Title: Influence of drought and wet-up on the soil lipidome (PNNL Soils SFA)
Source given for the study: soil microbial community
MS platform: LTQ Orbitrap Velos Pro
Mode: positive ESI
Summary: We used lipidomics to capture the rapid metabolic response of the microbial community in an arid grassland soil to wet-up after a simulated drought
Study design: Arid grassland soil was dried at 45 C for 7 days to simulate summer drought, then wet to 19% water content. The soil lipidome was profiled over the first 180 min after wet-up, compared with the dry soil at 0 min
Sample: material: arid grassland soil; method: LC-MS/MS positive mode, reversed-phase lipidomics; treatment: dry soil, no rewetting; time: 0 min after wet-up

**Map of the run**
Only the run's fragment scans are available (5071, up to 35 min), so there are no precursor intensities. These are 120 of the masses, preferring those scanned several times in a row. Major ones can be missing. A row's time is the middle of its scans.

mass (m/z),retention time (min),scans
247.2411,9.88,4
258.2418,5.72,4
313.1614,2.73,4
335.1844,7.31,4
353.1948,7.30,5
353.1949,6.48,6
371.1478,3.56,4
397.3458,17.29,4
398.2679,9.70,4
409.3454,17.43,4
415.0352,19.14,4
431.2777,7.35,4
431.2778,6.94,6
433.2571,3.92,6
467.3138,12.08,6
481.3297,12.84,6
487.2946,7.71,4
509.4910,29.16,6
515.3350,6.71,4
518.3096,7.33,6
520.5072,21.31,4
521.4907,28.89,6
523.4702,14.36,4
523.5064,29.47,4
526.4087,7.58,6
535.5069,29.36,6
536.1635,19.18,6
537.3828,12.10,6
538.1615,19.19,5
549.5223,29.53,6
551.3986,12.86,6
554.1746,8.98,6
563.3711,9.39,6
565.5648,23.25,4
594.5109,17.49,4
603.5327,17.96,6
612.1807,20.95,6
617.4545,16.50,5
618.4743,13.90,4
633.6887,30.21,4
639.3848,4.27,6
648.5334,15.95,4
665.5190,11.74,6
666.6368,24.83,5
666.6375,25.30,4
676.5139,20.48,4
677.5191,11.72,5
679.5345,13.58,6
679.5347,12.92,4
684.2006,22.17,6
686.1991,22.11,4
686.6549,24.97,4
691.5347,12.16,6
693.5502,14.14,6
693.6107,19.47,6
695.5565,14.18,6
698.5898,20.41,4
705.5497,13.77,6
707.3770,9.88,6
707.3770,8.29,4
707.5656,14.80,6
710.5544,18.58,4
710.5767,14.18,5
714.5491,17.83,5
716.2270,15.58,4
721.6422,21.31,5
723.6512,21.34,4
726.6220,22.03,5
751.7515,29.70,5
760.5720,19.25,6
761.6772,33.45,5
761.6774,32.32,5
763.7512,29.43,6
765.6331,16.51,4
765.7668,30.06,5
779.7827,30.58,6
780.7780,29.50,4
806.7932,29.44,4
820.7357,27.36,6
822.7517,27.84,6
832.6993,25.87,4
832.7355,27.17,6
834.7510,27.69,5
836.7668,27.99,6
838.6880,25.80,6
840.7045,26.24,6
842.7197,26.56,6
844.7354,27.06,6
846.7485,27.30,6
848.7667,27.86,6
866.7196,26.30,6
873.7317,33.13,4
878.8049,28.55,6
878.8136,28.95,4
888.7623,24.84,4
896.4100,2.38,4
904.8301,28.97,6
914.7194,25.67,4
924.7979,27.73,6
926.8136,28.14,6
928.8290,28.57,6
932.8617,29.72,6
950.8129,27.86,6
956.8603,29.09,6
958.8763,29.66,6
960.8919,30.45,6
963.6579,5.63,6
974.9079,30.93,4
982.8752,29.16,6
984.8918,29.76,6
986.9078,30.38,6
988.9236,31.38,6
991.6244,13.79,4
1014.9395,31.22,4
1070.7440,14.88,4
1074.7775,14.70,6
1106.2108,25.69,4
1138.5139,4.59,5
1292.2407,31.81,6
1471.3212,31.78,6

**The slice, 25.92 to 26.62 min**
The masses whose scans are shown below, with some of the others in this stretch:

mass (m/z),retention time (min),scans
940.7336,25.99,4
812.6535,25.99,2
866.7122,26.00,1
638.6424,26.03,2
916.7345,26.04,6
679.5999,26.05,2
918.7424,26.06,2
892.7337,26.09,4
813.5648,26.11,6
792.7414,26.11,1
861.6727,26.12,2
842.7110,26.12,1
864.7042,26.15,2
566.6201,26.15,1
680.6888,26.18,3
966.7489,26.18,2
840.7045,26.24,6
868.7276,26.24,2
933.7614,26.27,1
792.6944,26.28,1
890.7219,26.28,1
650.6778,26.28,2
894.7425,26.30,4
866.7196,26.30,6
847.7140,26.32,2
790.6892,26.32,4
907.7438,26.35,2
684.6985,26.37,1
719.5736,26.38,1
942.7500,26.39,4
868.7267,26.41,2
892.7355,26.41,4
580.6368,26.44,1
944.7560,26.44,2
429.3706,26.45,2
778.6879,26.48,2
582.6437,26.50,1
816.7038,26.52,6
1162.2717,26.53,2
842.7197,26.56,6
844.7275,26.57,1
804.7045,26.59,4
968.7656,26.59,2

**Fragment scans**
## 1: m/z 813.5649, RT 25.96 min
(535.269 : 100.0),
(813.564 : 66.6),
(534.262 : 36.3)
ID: C53H73N4O3+; most likely C53H72N4O3 as [M+H]+. No structure assigned. (p = 0.83). Likely class: Tetrapyrroles and derivatives.
Ranked candidates for C53H72N4O3 [M+H]+: C=CC1=C(C)C2=NC1=CC1=NC(=CC3=C(C)C4=C(O)CC(=C5NC(=C2)C(C)C5CCC(=O)OCC=C(C)CCCC(C)CCCC(C)CCCC(C)C)C4=N3)C(CC)=C1C: 0.45; other: 0.55
Annotated peaks: m/z 813.564 C53H73N4O3+ (precursor); m/z 535.269 C33H35N4O3+; m/z 534.262 C33H34N4O3+•

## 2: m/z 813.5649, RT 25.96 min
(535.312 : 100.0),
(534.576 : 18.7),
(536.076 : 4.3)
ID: Best ion formula, uncertain: C53H73N4O3+. This scan alone may not settle the call.

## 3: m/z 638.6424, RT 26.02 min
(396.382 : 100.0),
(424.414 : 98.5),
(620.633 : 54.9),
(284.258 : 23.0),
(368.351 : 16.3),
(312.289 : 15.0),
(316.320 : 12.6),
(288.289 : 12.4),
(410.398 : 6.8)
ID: Lipid Cer 41:0;O2 (C41H83NO3, [M+H]+); chains and positions are not fixed. (p = 0.96).
Annotated peaks: m/z 620.633 C41H82NO2+; m/z 424.414 C27H54NO2+; m/z 410.398 C26H52NO2+; m/z 396.382 C25H50NO2+; m/z 368.351 C23H46NO2+; m/z 316.320 C19H42NO2+; m/z 312.289 C19H38NO2+; m/z 288.289 C17H38NO2+; m/z 284.258 C17H34NO2+

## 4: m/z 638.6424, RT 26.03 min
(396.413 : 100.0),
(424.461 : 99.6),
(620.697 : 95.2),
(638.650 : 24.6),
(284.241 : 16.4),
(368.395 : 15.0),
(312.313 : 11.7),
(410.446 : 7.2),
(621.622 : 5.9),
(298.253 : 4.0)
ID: Ion formula C41H84NO3+; adduct and structure open. This scan alone may not settle the call. Much of the strong signal is not assigned to this ion.

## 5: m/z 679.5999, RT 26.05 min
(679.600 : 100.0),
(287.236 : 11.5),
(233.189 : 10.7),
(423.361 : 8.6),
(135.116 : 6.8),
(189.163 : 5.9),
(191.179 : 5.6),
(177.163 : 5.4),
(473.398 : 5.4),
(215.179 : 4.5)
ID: [M+H]+ of C46H78O3; a weak lead is CCCCCCCCCCCCCCCC(=O)OC1CCC2(C)C(CCC3(C)C2C(=O)C=C2C4C(C)C(C)CCC4(C)CCC23C)C1(C)C or something close to it. (p = 0.51).
Annotated peaks: m/z 679.600 C46H79O3+ (precursor); m/z 473.398 C31H53O3+; m/z 423.361 C30H47O+; m/z 287.236 C20H31O+; m/z 233.189 C16H25O+; m/z 215.179 C16H23+; m/z 191.179 C14H23+; m/z 189.163 C14H21+; m/z 177.163 C13H21+; m/z 135.116 C10H15+

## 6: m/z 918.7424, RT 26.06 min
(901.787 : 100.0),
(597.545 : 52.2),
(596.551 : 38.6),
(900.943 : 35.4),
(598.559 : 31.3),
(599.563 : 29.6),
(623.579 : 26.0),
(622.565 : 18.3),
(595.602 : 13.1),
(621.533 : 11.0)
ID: Best ion formula, uncertain: C59H98NO6+. What was isolated is the M+2 isotope of that ion.

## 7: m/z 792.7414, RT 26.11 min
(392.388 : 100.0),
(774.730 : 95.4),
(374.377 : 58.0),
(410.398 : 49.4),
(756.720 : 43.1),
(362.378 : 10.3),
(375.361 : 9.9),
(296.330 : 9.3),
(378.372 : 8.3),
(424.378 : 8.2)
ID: Tentatively the lipid Cer 50:2;O4 (C50H97NO5, [M+H]+). (p = 0.69).
Annotated peaks: m/z 774.730 C50H96NO4+; m/z 756.720 C50H94NO3+; m/z 424.378 C26H50NO3+; m/z 410.398 C26H52NO2+; m/z 392.388 C26H50NO+; m/z 378.372 C25H48NO+; m/z 375.361 C26H47O+; m/z 374.377 C26H48N+; m/z 362.378 C25H48N+; m/z 296.330 C20H42N+

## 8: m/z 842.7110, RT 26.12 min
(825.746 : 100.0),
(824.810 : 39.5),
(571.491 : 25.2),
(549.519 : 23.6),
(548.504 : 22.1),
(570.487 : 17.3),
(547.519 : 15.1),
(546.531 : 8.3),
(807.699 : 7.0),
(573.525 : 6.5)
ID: Best ion formula, uncertain: C53H94NO6+. What was isolated is the M+2 isotope of that ion.

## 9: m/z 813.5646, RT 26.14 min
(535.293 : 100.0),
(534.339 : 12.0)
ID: C53H73N4O3+; most likely C53H72N4O3 as [M+H]+. No structure assigned. This scan alone may not settle the call. (p = 0.77).
Ranked candidates for C53H72N4O3 [M+H]+: C=CC1=C(C)C2=NC1=CC1=NC(=CC3=C(C)C4=C(O)CC(=C5NC(=C2)C(C)C5CCC(=O)OCC=C(C)CCCC(C)CCCC(C)CCCC(C)C)C4=N3)C(CC)=C1C: 0.33; other: 0.67
Annotated peaks: m/z 535.293 C35H39N2O3+

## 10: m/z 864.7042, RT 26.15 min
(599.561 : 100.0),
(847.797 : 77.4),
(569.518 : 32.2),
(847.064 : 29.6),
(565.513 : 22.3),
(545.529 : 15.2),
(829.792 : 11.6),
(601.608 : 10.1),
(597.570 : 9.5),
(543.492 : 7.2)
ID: Best ion formula, uncertain: C55H94NO6+.

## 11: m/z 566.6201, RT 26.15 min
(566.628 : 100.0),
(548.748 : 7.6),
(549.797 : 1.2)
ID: Likely inorganic or metal-containing ion. (p = 0.80)

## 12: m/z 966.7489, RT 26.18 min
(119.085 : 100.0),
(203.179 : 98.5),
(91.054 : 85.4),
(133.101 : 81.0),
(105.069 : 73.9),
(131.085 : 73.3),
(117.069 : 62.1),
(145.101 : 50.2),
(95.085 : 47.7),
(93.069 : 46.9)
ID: Level 3: TG 60:13 | C63H96O6 | [M+NH4]+.
Annotated peaks: m/z 203.179 C15H23+; m/z 145.101 C11H13+; m/z 133.101 C10H13+; m/z 131.085 C10H11+; m/z 119.085 C9H11+; m/z 117.069 C9H9+; m/z 105.069 C8H9+; m/z 95.085 C7H11+; m/z 93.069 C7H9+; m/z 91.054 C7H7+

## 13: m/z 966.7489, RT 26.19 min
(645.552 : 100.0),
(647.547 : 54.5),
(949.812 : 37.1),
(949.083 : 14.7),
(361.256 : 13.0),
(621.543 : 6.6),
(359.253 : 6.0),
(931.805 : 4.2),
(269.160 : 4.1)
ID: Best ion formula, uncertain: C63H100NO6+. This scan alone may not settle the call.

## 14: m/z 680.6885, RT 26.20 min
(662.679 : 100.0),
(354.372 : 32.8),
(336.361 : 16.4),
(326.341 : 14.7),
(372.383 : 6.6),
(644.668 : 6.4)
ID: Likely the lipid Cer 44:0;O2 (C44H89NO3, [M+H]+). (p = 0.87).
Annotated peaks: m/z 662.679 C44H88NO2+; m/z 644.668 C44H86NO+; m/z 372.383 C23H50NO2+; m/z 354.372 C23H48NO+; m/z 336.361 C23H46N+; m/z 326.341 C21H44NO+

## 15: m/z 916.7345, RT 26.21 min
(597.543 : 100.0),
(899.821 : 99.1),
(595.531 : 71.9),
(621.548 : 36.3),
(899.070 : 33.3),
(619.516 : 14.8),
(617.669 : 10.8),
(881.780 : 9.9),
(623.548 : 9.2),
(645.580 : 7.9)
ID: Best ion formula, uncertain: C59H98NO6+. (p = 0.74). Likely class: Glycerolipids.
Annotated peaks: m/z 645.580 C42H77O4+; m/z 621.548 C42H71NO2+•; m/z 619.516 C38H69NO5+•; m/z 597.543 C37H73O5+; m/z 595.531 C40H69NO2+•

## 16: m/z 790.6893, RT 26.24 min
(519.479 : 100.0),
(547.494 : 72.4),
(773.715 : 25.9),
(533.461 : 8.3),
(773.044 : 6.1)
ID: Ion formula C49H92NO6+; adduct and structure open. This scan alone may not settle the call.

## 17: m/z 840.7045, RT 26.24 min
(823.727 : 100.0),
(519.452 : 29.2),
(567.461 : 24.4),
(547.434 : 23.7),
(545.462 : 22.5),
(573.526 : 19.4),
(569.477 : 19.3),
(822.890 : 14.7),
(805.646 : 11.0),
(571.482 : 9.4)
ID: Best ion formula, uncertain: C53H94NO6+.

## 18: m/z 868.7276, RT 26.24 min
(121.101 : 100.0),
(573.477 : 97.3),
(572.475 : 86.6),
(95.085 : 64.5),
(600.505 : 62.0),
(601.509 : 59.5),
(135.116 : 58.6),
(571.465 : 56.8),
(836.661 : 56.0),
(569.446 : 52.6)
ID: Small ions: 135.116 C10H15+, 121.101 C9H13+, 95.085 C7H11+.

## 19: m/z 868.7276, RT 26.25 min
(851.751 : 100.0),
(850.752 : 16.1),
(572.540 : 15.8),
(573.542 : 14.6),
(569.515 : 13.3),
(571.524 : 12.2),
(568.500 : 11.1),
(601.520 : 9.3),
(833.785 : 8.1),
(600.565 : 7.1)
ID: Best ion formula, uncertain: C55H96NO6+. What was isolated is the M+2 isotope of that ion.

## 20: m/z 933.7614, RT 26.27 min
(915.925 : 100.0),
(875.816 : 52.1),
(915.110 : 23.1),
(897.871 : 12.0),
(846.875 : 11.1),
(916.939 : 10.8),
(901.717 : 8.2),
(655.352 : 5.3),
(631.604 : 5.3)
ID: Best ion formula, uncertain: C59H101N2O6+. Another ion of the same compound would help confirm this.

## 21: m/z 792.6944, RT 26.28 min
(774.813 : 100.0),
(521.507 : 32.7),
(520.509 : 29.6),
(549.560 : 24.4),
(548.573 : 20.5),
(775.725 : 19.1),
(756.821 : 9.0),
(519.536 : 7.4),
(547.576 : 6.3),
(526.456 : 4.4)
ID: Best ion formula, uncertain: C49H92NO6+. What was isolated is the M+2 isotope of that ion.

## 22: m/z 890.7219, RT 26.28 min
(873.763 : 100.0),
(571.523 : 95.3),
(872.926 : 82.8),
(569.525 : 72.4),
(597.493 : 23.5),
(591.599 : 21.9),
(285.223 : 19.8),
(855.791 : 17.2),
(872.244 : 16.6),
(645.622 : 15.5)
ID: Best ion formula, uncertain: C57H96NO6+.

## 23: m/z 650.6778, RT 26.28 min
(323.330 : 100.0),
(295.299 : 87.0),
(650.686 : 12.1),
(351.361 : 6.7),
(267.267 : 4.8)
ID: Best ion formula, uncertain: C43H88NO2+. (p = 0.68).
Annotated peaks: m/z 650.686 C43H88NO2+ (precursor); m/z 351.361 C24H47O+; m/z 323.330 C22H43O+; m/z 295.299 C20H39O+; m/z 267.267 C18H35O+

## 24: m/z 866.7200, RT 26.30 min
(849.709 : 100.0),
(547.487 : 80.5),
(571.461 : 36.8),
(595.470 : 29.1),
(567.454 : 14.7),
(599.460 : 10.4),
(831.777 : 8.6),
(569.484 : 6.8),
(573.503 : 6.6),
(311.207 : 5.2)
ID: Ion formula C55H96NO6+; adduct and structure open.

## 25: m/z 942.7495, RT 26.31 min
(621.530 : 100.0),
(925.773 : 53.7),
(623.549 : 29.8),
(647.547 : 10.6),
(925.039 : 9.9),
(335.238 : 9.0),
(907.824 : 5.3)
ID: Best ion formula, uncertain: C61H100NO6+. (p = 0.58).
Annotated peaks: m/z 647.547 C40H73NO5+•; m/z 621.530 C38H71NO5+•

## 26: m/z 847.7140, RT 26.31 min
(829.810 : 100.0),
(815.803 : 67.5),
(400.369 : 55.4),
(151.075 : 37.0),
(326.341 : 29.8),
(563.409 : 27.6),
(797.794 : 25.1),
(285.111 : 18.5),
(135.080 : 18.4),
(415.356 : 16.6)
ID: C56H95O5+; most likely C56H94O5 as [M+H]+. No structure assigned.

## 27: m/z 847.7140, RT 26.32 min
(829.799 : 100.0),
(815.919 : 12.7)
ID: Best ion formula, uncertain: C56H95O5+. This scan alone may not settle the call. Much of the strong signal is not assigned to this ion.

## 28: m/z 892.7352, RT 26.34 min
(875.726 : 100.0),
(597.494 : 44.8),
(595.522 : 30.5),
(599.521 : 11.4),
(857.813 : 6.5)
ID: Ion formula C57H98NO6+; adduct and structure open. Much of the strong signal is not assigned to this ion.

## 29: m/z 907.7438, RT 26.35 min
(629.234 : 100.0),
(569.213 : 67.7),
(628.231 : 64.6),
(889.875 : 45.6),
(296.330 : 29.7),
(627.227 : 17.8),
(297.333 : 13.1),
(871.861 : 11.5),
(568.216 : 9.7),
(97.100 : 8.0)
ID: Best ion formula, uncertain: C57H99N2O6+. Another ion of the same compound would help confirm this. Much of the strong signal is not assigned to this ion.

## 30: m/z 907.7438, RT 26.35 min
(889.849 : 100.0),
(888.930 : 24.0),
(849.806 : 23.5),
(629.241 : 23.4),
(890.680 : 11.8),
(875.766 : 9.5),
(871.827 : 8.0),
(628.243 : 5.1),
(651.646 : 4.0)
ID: Best ion formula, uncertain: C57H99N2O6+. Another ion of the same compound would help confirm this. Much of the strong signal is not assigned to this ion.

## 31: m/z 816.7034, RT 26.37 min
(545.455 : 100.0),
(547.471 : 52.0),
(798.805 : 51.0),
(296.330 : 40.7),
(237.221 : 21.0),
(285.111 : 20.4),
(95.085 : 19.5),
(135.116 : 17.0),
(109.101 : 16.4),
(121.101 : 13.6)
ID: Ion formula C51H94NO6+; adduct and structure open. (p = 0.98). Likely class: Glycerolipids.
Annotated peaks: m/z 547.471 C35H63O4+; m/z 545.455 C35H61O4+; m/z 296.330 C20H42N+; m/z 285.111 C17H17O4+; m/z 237.221 C16H29O+; m/z 135.116 C10H15+; m/z 121.101 C9H13+; m/z 109.101 C8H13+; m/z 95.085 C7H11+

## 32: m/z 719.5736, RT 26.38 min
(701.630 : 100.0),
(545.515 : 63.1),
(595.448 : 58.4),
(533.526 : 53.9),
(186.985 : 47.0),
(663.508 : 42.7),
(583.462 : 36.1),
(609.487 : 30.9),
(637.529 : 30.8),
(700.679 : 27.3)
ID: Ion formula C51H75O2+; adduct and structure open. This scan alone may not settle the call.

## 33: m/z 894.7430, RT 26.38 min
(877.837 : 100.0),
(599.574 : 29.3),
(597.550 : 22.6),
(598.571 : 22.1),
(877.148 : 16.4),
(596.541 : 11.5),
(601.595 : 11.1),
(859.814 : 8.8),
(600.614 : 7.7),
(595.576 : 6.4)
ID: Best ion formula, uncertain: C57H98NO6+. What was isolated is the M+2 isotope of that ion.

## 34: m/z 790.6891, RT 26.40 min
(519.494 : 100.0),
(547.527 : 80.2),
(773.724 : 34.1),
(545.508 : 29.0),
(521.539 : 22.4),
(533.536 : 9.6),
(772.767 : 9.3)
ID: Ion formula C49H92NO6+; adduct and structure open. This scan alone may not settle the call.

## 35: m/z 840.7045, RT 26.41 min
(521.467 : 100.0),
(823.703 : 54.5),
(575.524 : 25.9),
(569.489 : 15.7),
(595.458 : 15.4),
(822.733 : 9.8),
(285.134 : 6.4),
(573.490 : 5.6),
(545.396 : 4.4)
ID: Best ion formula, uncertain: C53H94NO6+. (p = 0.82).
Annotated peaks: m/z 823.703 C53H93NO5+•; m/z 595.458 C38H61NO4+•; m/z 575.524 C34H71O6+; m/z 569.489 C38H65O3+; m/z 285.134 C14H21O6+

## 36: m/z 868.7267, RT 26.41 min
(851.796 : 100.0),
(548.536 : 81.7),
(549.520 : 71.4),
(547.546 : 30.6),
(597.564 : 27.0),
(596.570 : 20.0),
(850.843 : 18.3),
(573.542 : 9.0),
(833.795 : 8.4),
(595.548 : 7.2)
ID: Best ion formula, uncertain: C55H96NO6+. What was isolated is the M+2 isotope of that ion. (p = 0.72)

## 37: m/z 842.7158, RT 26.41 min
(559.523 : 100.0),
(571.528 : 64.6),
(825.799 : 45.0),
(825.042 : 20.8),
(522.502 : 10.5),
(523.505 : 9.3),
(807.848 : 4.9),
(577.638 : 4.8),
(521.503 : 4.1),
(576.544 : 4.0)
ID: Best ion formula, uncertain: C53H96NO6+. This scan alone may not settle the call.

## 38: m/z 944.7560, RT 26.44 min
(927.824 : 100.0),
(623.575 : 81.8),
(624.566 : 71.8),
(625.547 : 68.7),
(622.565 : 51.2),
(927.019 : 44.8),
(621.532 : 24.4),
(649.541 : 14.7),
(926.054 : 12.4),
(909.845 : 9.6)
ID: Best ion formula, uncertain: C61H100NO6+. What was isolated is the M+2 isotope of that ion. (p = 0.55)

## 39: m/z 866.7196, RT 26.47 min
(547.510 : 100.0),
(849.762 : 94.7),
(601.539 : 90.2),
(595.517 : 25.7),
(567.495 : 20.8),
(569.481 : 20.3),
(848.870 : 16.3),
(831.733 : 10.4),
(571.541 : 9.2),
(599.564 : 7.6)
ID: Best ion formula, uncertain: C55H96NO6+. This scan alone may not settle the call. (p = 0.72).
Annotated peaks: m/z 601.539 C36H73O6+; m/z 571.541 C39H71O2+; m/z 569.481 C37H63NO3+•; m/z 567.495 C35H67O5+; m/z 547.510 C39H65N+•

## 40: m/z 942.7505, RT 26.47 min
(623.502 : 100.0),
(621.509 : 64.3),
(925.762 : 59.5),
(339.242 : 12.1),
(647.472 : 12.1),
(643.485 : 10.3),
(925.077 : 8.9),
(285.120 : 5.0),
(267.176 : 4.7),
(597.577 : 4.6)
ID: Best ion formula, uncertain: C61H100NO6+. (p = 0.83). Likely class: Glycerolipids.
Annotated peaks: m/z 623.502 C41H67O4+; m/z 597.577 C38H77O4+

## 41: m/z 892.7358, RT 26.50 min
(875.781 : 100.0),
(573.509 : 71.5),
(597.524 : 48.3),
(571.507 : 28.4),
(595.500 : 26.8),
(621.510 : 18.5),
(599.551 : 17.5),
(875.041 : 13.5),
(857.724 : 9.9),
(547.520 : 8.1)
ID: Best ion formula, uncertain: C57H98NO6+. (p = 0.82).
Annotated peaks: m/z 621.510 C41H67NO3+•; m/z 599.551 C44H71+; m/z 597.524 C40H69O3+; m/z 571.507 C38H67O3+; m/z 547.520 C40H67+

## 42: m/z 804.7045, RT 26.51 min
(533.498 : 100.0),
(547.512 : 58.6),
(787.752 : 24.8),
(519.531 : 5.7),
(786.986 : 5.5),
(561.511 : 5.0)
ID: Best ion formula, uncertain: C50H94NO6+. This scan alone may not settle the call.

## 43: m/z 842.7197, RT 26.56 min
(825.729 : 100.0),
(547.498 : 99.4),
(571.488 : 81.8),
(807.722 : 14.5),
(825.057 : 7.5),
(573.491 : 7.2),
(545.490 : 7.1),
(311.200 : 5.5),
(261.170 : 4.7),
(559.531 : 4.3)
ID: Ion formula C53H96NO6+; adduct and structure open. This scan alone may not settle the call.

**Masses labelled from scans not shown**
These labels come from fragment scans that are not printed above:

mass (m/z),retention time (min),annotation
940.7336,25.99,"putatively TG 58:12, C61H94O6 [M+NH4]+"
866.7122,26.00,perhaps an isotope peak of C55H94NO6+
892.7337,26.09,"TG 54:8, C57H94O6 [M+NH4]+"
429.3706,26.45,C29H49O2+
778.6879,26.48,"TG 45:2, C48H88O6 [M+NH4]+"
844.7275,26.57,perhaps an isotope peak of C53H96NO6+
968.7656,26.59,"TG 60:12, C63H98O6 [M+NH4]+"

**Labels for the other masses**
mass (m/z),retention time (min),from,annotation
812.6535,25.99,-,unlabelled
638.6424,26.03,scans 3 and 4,"Cer 41:0;O2, C41H83NO3 [M+H]+"
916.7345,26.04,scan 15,tentatively C59H98NO6+
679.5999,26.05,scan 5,"tentatively CCCCCCCCCCCCCCCC(=O)OC1CCC2(C)C(CCC3(C)C2C(=O)C=C2C4C(C)C(C)CCC4(C)CCC23C)C1(C)C or an isomer, C46H78O3 [M+H]+"
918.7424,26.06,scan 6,perhaps an isotope peak of C59H98NO6+
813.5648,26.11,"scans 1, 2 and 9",probably C53H72N4O3 [M+H]+
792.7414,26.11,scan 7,"tentatively Cer 50:2;O4, C50H97NO5 [M+H]+"
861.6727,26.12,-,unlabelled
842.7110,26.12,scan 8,perhaps an isotope peak of C53H94NO6+
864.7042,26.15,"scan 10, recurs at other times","tentatively C55H94NO6+ (perhaps background, or a peak's tail)"
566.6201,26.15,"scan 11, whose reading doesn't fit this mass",unlabelled
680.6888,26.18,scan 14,"likely Cer 44:0;O2, C44H89NO3 [M+H]+"
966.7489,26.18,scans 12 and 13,"TG 60:13, C63H96O6 [M+NH4]+"
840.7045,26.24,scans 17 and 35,tentatively C53H94NO6+
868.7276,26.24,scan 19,perhaps an isotope peak of C55H96NO6+
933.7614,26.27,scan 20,tentatively C59H101N2O6+
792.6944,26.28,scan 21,perhaps an isotope peak of C49H92NO6+
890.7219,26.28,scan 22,tentatively C57H96NO6+
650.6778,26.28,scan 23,tentatively C43H88NO2+
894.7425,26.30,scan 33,perhaps an isotope peak of C57H98NO6+
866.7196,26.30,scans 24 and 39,probably C55H96NO6+
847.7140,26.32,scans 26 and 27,probably C56H94O5 [M+H]+
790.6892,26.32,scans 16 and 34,probably C49H92NO6+
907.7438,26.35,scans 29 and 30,tentatively C57H99N2O6+ (the spectrum may be mixed)
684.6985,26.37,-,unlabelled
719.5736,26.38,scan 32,probably C51H75O2+
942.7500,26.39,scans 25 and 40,tentatively C61H100NO6+
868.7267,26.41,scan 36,perhaps an isotope peak of C55H96NO6+
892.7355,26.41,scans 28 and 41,probably C57H98NO6+ (the spectrum may be mixed)
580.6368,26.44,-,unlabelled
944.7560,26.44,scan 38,perhaps an isotope peak of C61H100NO6+
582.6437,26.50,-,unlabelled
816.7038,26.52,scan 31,C51H94NO6+
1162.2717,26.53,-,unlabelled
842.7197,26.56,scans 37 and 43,tentatively C53H96NO6+
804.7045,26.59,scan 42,tentatively C50H94NO6+